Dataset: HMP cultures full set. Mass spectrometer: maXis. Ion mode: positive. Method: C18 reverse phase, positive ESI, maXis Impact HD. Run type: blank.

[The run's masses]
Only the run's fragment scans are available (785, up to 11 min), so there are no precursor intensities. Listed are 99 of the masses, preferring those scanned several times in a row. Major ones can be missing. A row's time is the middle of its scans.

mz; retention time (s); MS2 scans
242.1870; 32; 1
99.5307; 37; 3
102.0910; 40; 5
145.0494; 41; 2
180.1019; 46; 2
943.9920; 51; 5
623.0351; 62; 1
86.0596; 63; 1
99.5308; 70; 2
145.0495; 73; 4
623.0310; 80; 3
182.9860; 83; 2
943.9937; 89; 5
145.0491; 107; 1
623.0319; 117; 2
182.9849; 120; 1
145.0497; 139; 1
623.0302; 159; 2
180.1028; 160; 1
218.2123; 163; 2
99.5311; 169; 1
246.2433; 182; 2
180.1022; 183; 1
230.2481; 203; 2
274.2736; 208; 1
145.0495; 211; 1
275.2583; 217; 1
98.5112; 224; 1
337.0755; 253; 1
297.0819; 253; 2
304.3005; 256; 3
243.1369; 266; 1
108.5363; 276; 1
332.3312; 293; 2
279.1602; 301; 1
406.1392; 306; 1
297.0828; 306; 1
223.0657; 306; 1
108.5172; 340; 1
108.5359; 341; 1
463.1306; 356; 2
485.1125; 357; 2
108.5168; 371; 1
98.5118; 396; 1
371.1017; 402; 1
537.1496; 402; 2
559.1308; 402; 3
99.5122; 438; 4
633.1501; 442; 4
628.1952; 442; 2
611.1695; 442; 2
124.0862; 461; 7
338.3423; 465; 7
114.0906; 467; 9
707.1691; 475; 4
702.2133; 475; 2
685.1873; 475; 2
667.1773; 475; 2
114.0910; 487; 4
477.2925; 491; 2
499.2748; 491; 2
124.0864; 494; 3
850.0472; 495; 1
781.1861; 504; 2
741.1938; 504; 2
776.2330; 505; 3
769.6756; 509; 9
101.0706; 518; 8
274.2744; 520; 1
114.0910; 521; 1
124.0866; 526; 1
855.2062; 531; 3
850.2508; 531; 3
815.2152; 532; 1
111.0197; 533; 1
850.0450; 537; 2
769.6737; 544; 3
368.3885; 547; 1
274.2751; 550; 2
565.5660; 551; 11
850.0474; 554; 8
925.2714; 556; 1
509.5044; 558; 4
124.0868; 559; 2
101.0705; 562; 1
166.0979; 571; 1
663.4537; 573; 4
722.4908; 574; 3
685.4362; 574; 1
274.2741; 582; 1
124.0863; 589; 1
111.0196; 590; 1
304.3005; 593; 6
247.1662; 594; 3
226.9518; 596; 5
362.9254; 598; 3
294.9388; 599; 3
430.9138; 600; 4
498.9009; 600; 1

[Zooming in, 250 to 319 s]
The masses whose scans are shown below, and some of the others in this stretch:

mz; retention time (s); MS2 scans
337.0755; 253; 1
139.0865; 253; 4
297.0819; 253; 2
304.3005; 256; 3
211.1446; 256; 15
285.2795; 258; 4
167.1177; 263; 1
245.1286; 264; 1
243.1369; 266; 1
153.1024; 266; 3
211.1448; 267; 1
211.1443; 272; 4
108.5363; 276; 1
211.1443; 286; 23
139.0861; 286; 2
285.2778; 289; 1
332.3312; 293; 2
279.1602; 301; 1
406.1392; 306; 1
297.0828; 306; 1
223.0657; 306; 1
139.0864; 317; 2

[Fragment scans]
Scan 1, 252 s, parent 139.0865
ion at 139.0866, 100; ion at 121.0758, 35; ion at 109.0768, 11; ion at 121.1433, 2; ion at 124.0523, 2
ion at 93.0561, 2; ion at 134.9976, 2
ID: Likely formula C7H10N2O ([M+H]+, ion C7H11N2O+).
Ranked candidates for C7H10N2O [M+H]+: [2-(methylamino)-3-pyridinyl]methanol, CNc1ncccc1CO, p=16%; [(2-methyl-3-pyridinyl)amino]methanol, Cc1ncccc1NCO, p=6%; CCc1cncc(CO)n1 (in silico), p=3%; something else, p=75%
Peaks: 139.0866: C7H11N2O+ (precursor); 121.0758: C7H9N2+ loss of H2O; 109.0768: C6H9N2+ loss of CH2O

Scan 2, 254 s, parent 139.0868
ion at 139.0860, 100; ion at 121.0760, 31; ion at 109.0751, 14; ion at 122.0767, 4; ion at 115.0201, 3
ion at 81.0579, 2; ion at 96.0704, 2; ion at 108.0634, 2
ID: Likely formula C7H10N2O ([M+H]+, ion C7H11N2O+).
Ranked candidates for C7H10N2O [M+H]+: 2-(3-methylpyrazin-2-yl)ethanol, Cc1nccnc1CCO, p=30%; 2-(6-methylpyrazin-2-yl)ethanol, Cc1cncc(CCO)n1, p=21%; 2-(5-methylpyrazin-2-yl)ethanol, Cc1cnc(CCO)cn1, p=5%; 3-(2-methyl-1H-imidazol-5-yl)prop-2-en-1-ol, Cc1ncc(C=CCO)[nH]1, p=3%; something else, p=41%
Peaks: 139.0860: C7H11N2O+ (precursor); 121.0760: C7H9N2+ loss of H2O; 109.0751: C6H9N2+ loss of CH2O

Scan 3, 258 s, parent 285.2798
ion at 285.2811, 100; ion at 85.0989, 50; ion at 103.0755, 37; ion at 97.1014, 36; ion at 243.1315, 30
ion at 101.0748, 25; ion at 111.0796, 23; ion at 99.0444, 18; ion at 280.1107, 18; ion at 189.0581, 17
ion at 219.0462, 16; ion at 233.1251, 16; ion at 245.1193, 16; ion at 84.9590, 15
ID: Fragments with one fitting formula: 97.1014 C7H13+. No confident formula. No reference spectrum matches.

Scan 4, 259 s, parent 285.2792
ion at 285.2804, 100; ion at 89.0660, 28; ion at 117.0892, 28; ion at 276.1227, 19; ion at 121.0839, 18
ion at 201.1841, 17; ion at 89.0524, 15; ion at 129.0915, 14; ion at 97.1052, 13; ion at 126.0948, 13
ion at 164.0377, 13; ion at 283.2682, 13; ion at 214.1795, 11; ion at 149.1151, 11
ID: Best ion formula, uncertain: C18H37O2+. Some main peaks are unassigned, so the spectrum may be mixed.

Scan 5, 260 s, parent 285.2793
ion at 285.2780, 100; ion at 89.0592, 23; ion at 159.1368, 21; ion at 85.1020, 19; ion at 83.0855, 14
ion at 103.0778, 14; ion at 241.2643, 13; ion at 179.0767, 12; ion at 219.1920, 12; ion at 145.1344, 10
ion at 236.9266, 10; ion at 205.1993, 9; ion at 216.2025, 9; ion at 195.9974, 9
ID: The ion is C18H37O2+.

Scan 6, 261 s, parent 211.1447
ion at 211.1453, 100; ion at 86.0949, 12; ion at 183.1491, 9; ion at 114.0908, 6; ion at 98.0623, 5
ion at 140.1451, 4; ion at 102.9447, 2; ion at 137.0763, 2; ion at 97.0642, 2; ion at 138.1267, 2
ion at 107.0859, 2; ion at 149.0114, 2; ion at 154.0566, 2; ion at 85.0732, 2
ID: [M+H]+ of C11H18N2O2; a weak lead is Cyclo(proline-leucine), CC(C)CC1NC(=O)C2CCCN2C1=O or something close to it. Class: Carboxylic acids and derivatives.
Ranked candidates for C11H18N2O2 [M+H]+: Cyclo(proline-leucine), CC(C)CC1NC(=O)C2CCCN2C1=O, p=32%; CCCCC1NC(=O)C2CCCN2C1=O, p=8%; something else, p=60%
Peaks: 211.1453: C11H19N2O2+ (precursor); 183.1491: C10H19N2O+ loss of CO; 138.1267: C9H16N+ loss of C2H3NO2; 114.0908: C6H12NO+ loss of C5H7NO; 107.0859: C8H11+; 97.0642: C6H9O+; 86.0949: C5H12N+

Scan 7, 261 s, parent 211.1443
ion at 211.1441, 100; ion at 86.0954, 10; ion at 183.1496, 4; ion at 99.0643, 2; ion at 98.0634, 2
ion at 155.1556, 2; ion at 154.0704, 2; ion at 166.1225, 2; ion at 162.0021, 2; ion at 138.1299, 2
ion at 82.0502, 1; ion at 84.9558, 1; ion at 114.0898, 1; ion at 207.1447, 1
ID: The ion is C11H19N2O2+. Class: Carboxylic acids and derivatives.
Ranked candidates for C11H18N2O2 [M+H]+: Cyclo(proline-leucine), CC(C)CC1NC(=O)C2CCCN2C1=O, p=9%; CCCCC1NC(=O)C2CCCN2C1=O, p=8%; something else, p=83%
Peaks: 211.1441: C11H19N2O2+ (precursor); 183.1496: C10H19N2O+ loss of CO; 166.1225: C10H16NO+ loss of CH3NO; 114.0898: C6H12NO+ loss of C5H7NO; 86.0954: C5H12N+

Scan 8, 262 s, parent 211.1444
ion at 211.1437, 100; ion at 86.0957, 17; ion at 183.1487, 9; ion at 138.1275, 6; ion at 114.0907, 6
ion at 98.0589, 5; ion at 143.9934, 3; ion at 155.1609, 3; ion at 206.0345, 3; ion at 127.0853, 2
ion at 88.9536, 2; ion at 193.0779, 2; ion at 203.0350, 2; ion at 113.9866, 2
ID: [M+H]+ of C11H18N2O2; a weak lead is Cyclo(proline-leucine), CC(C)CC1NC(=O)C2CCCN2C1=O or something close to it. Class: Carboxylic acids and derivatives.
Peaks: 211.1437: C11H19N2O2+ (precursor); 183.1487: C10H19N2O+ loss of CO; 138.1275: C9H16N+ loss of C2H3NO2; 127.0853: C6H11N2O+ loss of C5H8O; 114.0907: C6H12NO+ loss of C5H7NO; 98.0589: C5H8NO+; 86.0957: C5H12N+

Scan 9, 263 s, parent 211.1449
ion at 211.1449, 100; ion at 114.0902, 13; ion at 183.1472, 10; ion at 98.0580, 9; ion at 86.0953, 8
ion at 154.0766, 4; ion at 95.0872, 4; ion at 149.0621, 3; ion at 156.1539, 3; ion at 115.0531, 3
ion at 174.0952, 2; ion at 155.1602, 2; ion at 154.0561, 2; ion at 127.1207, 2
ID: [M+H]+ of C11H18N2O2; a weak lead is Cyclo(proline-leucine), CC(C)CC1NC(=O)C2CCCN2C1=O or something close to it.

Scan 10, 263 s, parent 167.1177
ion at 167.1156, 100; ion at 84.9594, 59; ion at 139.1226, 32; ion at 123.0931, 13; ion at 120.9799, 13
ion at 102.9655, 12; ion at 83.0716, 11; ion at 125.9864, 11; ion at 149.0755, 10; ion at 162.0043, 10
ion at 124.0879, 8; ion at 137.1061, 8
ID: Losses from the precursor: CO to 139.1226, CH2O to 137.1061. Fragments with one fitting formula: 139.1226 C8H15N2+. No confident formula. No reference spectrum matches.

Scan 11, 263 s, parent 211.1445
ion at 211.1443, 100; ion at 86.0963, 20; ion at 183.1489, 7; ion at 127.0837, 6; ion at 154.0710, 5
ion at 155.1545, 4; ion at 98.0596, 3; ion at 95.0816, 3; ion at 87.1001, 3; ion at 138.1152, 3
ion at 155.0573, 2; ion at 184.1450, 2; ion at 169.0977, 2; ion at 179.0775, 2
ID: [M+H]+ of C11H18N2O2; a weak lead is Cyclo(proline-leucine), CC(C)CC1NC(=O)C2CCCN2C1=O or something close to it. Class: Carboxylic acids and derivatives.
Ranked candidates for C11H18N2O2 [M+H]+: Cyclo(proline-leucine), CC(C)CC1NC(=O)C2CCCN2C1=O, p=32%; CCCCC1NC(=O)C2CCCN2C1=O, p=7%; something else, p=61%
Peaks: 211.1443: C11H19N2O2+ (precursor); 183.1489: C10H19N2O+ loss of CO; 169.0977: C8H13N2O2+ loss of C3H6; 155.1545: C9H19N2+ loss of C2O2; 98.0596: C5H8NO+; 86.0963: C5H12N+

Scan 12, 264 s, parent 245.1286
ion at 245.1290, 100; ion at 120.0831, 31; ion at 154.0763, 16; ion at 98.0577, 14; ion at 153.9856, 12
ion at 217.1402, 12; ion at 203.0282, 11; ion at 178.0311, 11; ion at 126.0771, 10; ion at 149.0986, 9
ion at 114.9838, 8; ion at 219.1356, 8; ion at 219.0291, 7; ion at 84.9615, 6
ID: Best ion formula, uncertain: C14H17N2O2+.

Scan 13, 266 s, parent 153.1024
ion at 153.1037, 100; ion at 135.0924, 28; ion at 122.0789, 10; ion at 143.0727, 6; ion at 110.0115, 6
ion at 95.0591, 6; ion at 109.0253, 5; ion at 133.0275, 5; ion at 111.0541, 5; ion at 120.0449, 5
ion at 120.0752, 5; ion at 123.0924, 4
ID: Losses from the precursor: H2O to 135.0924, CH2O to 123.0924, C3H6 to 111.0541. Fragments with one fitting formula: 123.0924 C7H11N2+. No confident formula. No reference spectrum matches.

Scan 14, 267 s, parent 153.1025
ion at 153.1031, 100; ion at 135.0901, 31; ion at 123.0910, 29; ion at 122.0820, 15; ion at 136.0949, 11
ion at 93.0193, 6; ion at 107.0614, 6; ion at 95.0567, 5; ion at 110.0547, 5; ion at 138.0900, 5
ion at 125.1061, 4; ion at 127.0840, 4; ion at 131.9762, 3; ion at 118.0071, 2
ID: Likely formula C8H12N2O ([M+H]+, ion C8H13N2O+). This scan alone may not settle the call.
Peaks: 153.1031: C8H13N2O+ (precursor); 135.0901: C8H11N2+ loss of H2O; 125.1061: C7H13N2+ loss of CO; 123.0910: C7H11N2+ loss of CH2O

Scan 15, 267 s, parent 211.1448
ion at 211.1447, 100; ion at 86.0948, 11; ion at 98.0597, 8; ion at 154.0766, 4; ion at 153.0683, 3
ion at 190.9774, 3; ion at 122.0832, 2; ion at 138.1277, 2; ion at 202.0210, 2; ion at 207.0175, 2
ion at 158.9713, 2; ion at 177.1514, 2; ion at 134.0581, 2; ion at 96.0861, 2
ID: Best ion formula, uncertain: C11H19N2O2+.

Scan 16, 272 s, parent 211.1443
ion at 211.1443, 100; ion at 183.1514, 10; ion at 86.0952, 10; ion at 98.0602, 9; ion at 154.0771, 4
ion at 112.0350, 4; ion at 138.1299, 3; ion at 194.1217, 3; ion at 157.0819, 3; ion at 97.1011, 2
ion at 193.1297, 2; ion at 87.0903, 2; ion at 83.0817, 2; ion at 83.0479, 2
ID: The ion is C11H19N2O2+.

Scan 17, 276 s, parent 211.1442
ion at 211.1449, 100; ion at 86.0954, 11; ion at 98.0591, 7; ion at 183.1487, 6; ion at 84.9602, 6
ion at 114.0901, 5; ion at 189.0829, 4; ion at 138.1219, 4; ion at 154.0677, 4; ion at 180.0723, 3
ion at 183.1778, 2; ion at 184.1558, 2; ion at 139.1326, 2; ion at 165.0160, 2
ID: [M+H]+ of C11H18N2O2; a weak lead is Cyclo(proline-leucine), CC(C)CC1NC(=O)C2CCCN2C1=O or something close to it.

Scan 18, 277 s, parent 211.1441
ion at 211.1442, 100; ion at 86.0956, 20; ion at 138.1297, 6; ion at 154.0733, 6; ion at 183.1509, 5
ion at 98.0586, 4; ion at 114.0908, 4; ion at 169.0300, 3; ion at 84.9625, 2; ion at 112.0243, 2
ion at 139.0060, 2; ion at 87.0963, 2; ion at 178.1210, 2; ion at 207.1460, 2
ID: Likely formula C11H18N2O2 ([M+H]+, ion C11H19N2O2+). Class: Carboxylic acids and derivatives.
Ranked candidates for C11H18N2O2 [M+H]+: Cyclo(proline-leucine), CC(C)CC1NC(=O)C2CCCN2C1=O, p=32%; CCCCC1NC(=O)C2CCCN2C1=O, p=5%; something else, p=63%
Peaks: 211.1442: C11H19N2O2+ (precursor); 154.0733: C7H10N2O2+•; 114.0908: C6H12NO+ loss of C5H7NO; 98.0586: C5H8NO+; 86.0956: C5H12N+

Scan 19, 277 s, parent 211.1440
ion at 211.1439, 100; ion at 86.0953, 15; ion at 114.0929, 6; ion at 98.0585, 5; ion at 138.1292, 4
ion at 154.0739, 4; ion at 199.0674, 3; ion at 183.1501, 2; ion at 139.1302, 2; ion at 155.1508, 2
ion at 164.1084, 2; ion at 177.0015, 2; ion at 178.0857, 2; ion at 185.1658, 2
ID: [M+H]+ of C11H18N2O2; a weak lead is Cyclo(proline-leucine), CC(C)CC1NC(=O)C2CCCN2C1=O or something close to it.

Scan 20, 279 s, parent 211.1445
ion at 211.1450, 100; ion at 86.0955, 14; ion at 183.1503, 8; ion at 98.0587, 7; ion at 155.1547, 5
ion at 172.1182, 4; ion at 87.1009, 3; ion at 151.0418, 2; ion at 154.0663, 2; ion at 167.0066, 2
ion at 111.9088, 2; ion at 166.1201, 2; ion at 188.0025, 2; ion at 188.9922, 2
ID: Best ion formula, uncertain: C11H19N2O2+.

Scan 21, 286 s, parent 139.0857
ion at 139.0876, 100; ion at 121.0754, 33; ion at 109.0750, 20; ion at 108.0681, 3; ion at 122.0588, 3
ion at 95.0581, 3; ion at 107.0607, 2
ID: Likely formula C7H10N2O ([M+H]+, ion C7H11N2O+).
Ranked candidates for C7H10N2O [M+H]+: 2-(3-methylpyrazin-2-yl)ethanol, Cc1nccnc1CCO, p=30%; 2-(6-methylpyrazin-2-yl)ethanol, Cc1cncc(CCO)n1, p=21%; 2-(5-methylpyrazin-2-yl)ethanol, Cc1cnc(CCO)cn1, p=5%; 3-(2-methyl-1H-imidazol-5-yl)prop-2-en-1-ol, Cc1ncc(C=CCO)[nH]1, p=3%; something else, p=41%
Peaks: 139.0876: C7H11N2O+ (precursor); 122.0588: C7H8NO+ loss of NH3; 121.0754: C7H9N2+ loss of H2O; 109.0750: C6H9N2+ loss of CH2O; 107.0607: C6H7N2+ loss of CH4O

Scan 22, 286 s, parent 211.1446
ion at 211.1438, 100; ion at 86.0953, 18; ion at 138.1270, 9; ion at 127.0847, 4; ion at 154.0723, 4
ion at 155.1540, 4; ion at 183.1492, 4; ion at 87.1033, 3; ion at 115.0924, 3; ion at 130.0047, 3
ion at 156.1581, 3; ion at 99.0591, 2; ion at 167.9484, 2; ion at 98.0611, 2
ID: The ion is C11H19N2O2+. Class: Carboxylic acids and derivatives.
Ranked candidates for C11H18N2O2 [M+H]+: Cyclo(proline-leucine), CC(C)CC1NC(=O)C2CCCN2C1=O, p=32%; CCCCC1NC(=O)C2CCCN2C1=O, p=7%; something else, p=61%
Peaks: 211.1438: C11H19N2O2+ (precursor); 183.1492: C10H19N2O+ loss of CO; 155.1540: C9H19N2+ loss of C2O2; 154.0723: C7H10N2O2+•; 138.1270: C9H16N+ loss of C2H3NO2; 86.0953: C5H12N+

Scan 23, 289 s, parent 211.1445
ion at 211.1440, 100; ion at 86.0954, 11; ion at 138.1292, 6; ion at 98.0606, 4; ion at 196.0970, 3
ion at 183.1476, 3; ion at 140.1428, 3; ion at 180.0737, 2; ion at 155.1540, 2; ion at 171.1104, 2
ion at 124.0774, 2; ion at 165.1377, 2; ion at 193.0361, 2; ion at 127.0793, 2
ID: The ion is C11H19N2O2+.
Ranked candidates for C11H18N2O2 [M+H]+: Cyclo(proline-leucine), CC(C)CC1NC(=O)C2CCCN2C1=O, p=12%; CCCCC1NC(=O)C2CCCN2C1=O, p=12%; something else, p=76%
Peaks: 211.1440: C11H19N2O2+ (precursor); 183.1476: C10H19N2O+ loss of CO; 165.1377: C10H17N2+ loss of CH2O2; 155.1540: C9H19N2+ loss of C2O2; 140.1428: C9H18N+ loss of C2HNO2; 98.0606: C5H8NO+; 86.0954: C5H12N+

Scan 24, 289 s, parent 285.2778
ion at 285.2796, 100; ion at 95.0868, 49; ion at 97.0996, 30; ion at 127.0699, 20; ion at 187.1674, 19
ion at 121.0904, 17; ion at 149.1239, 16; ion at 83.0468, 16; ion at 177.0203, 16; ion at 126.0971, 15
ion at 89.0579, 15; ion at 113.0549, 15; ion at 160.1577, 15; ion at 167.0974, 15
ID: Best ion formula, uncertain: C18H37O2+. Some main peaks are unassigned, so the spectrum may be mixed.

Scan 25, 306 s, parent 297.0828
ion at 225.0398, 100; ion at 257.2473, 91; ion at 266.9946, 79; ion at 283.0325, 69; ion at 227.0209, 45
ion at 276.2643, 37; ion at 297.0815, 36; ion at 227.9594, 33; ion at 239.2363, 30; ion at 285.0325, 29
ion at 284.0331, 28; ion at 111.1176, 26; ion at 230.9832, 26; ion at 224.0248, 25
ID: No confident formula. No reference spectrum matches.

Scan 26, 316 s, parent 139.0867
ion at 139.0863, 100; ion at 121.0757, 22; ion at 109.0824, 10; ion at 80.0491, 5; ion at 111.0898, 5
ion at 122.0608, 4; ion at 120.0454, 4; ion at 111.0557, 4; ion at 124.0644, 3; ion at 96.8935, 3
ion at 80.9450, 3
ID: Likely formula C7H10N2O ([M+H]+, ion C7H11N2O+).
Ranked candidates for C7H10N2O [M+H]+: 5,6-diaminobicyclo[2.2.1]hepta-2,4-dien-1-ol, NC1=C2C=CC(O)(C2)C1N, p=8%; (2,4-dimethylpyrimidin-5-yl)methanol, Cc1ncc(CO)c(C)n1, p=5%; 2,4-diamino-6-methylphenol, Cc1cc(N)cc(N)c1O, p=4%; something else, p=83%
Peaks: 139.0863: C7H11N2O+ (precursor); 122.0608: C7H8NO+ loss of NH3; 121.0757: C7H9N2+ loss of H2O; 111.0557: C5H7N2O+ loss of C2H4; 80.0491: C5H6N+ loss of C2H5NO

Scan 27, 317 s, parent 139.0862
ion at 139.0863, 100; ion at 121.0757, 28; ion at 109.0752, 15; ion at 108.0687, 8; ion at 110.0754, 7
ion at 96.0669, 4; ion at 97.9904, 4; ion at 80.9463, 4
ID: Likely formula C7H10N2O ([M+H]+, ion C7H11N2O+).
Ranked candidates for C7H10N2O [M+H]+: 2-(3-methylpyrazin-2-yl)ethanol, Cc1nccnc1CCO, p=30%; 2-(6-methylpyrazin-2-yl)ethanol, Cc1cncc(CCO)n1, p=21%; 2-(5-methylpyrazin-2-yl)ethanol, Cc1cnc(CCO)cn1, p=5%; 3-(2-methyl-1H-imidazol-5-yl)prop-2-en-1-ol, Cc1ncc(C=CCO)[nH]1, p=3%; something else, p=41%
Peaks: 139.0863: C7H11N2O+ (precursor); 121.0757: C7H9N2+ loss of H2O; 109.0752: C6H9N2+ loss of CH2O; 108.0687: C6H8N2+•

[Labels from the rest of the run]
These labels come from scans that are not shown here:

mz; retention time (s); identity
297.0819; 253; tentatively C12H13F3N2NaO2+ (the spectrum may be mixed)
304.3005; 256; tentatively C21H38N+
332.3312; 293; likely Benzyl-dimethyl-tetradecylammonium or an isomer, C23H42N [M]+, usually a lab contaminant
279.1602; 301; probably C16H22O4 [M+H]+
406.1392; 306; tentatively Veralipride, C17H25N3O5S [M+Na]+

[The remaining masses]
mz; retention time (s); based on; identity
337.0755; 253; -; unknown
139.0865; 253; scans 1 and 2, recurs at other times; probably C7H10N2O [M+H]+ (perhaps background, or a peak's tail)
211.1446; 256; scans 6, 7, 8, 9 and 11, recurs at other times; tentatively Cyclo(proline-leucine) or an isomer, C11H18N2O2 [M+H]+ (perhaps background, or a peak's tail)
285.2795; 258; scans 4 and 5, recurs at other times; tentatively C18H37O2+ (the spectrum may be mixed) (perhaps background, or a peak's tail)
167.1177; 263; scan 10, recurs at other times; unknown (perhaps background, or a peak's tail)
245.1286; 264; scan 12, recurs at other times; tentatively C14H17N2O2+ (perhaps background, or a peak's tail)
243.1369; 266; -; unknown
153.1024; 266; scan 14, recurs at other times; probably C8H12N2O [M+H]+ (perhaps background, or a peak's tail)
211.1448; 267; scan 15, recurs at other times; tentatively C11H19N2O2+ (perhaps background, or a peak's tail)
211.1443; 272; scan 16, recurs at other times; probably C11H19N2O2+ (perhaps background, or a peak's tail)
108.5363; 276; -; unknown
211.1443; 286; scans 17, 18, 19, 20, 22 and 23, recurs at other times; tentatively Cyclo(proline-leucine) or an isomer, C11H18N2O2 [M+H]+ (perhaps background, or a peak's tail)
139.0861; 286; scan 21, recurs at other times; probably C7H10N2O [M+H]+ (perhaps background, or a peak's tail)
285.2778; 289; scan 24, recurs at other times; tentatively C18H37O2+ (the spectrum may be mixed) (perhaps background, or a peak's tail)
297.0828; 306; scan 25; unknown
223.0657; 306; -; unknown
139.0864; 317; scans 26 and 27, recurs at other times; probably C7H10N2O [M+H]+ (perhaps background, or a peak's tail)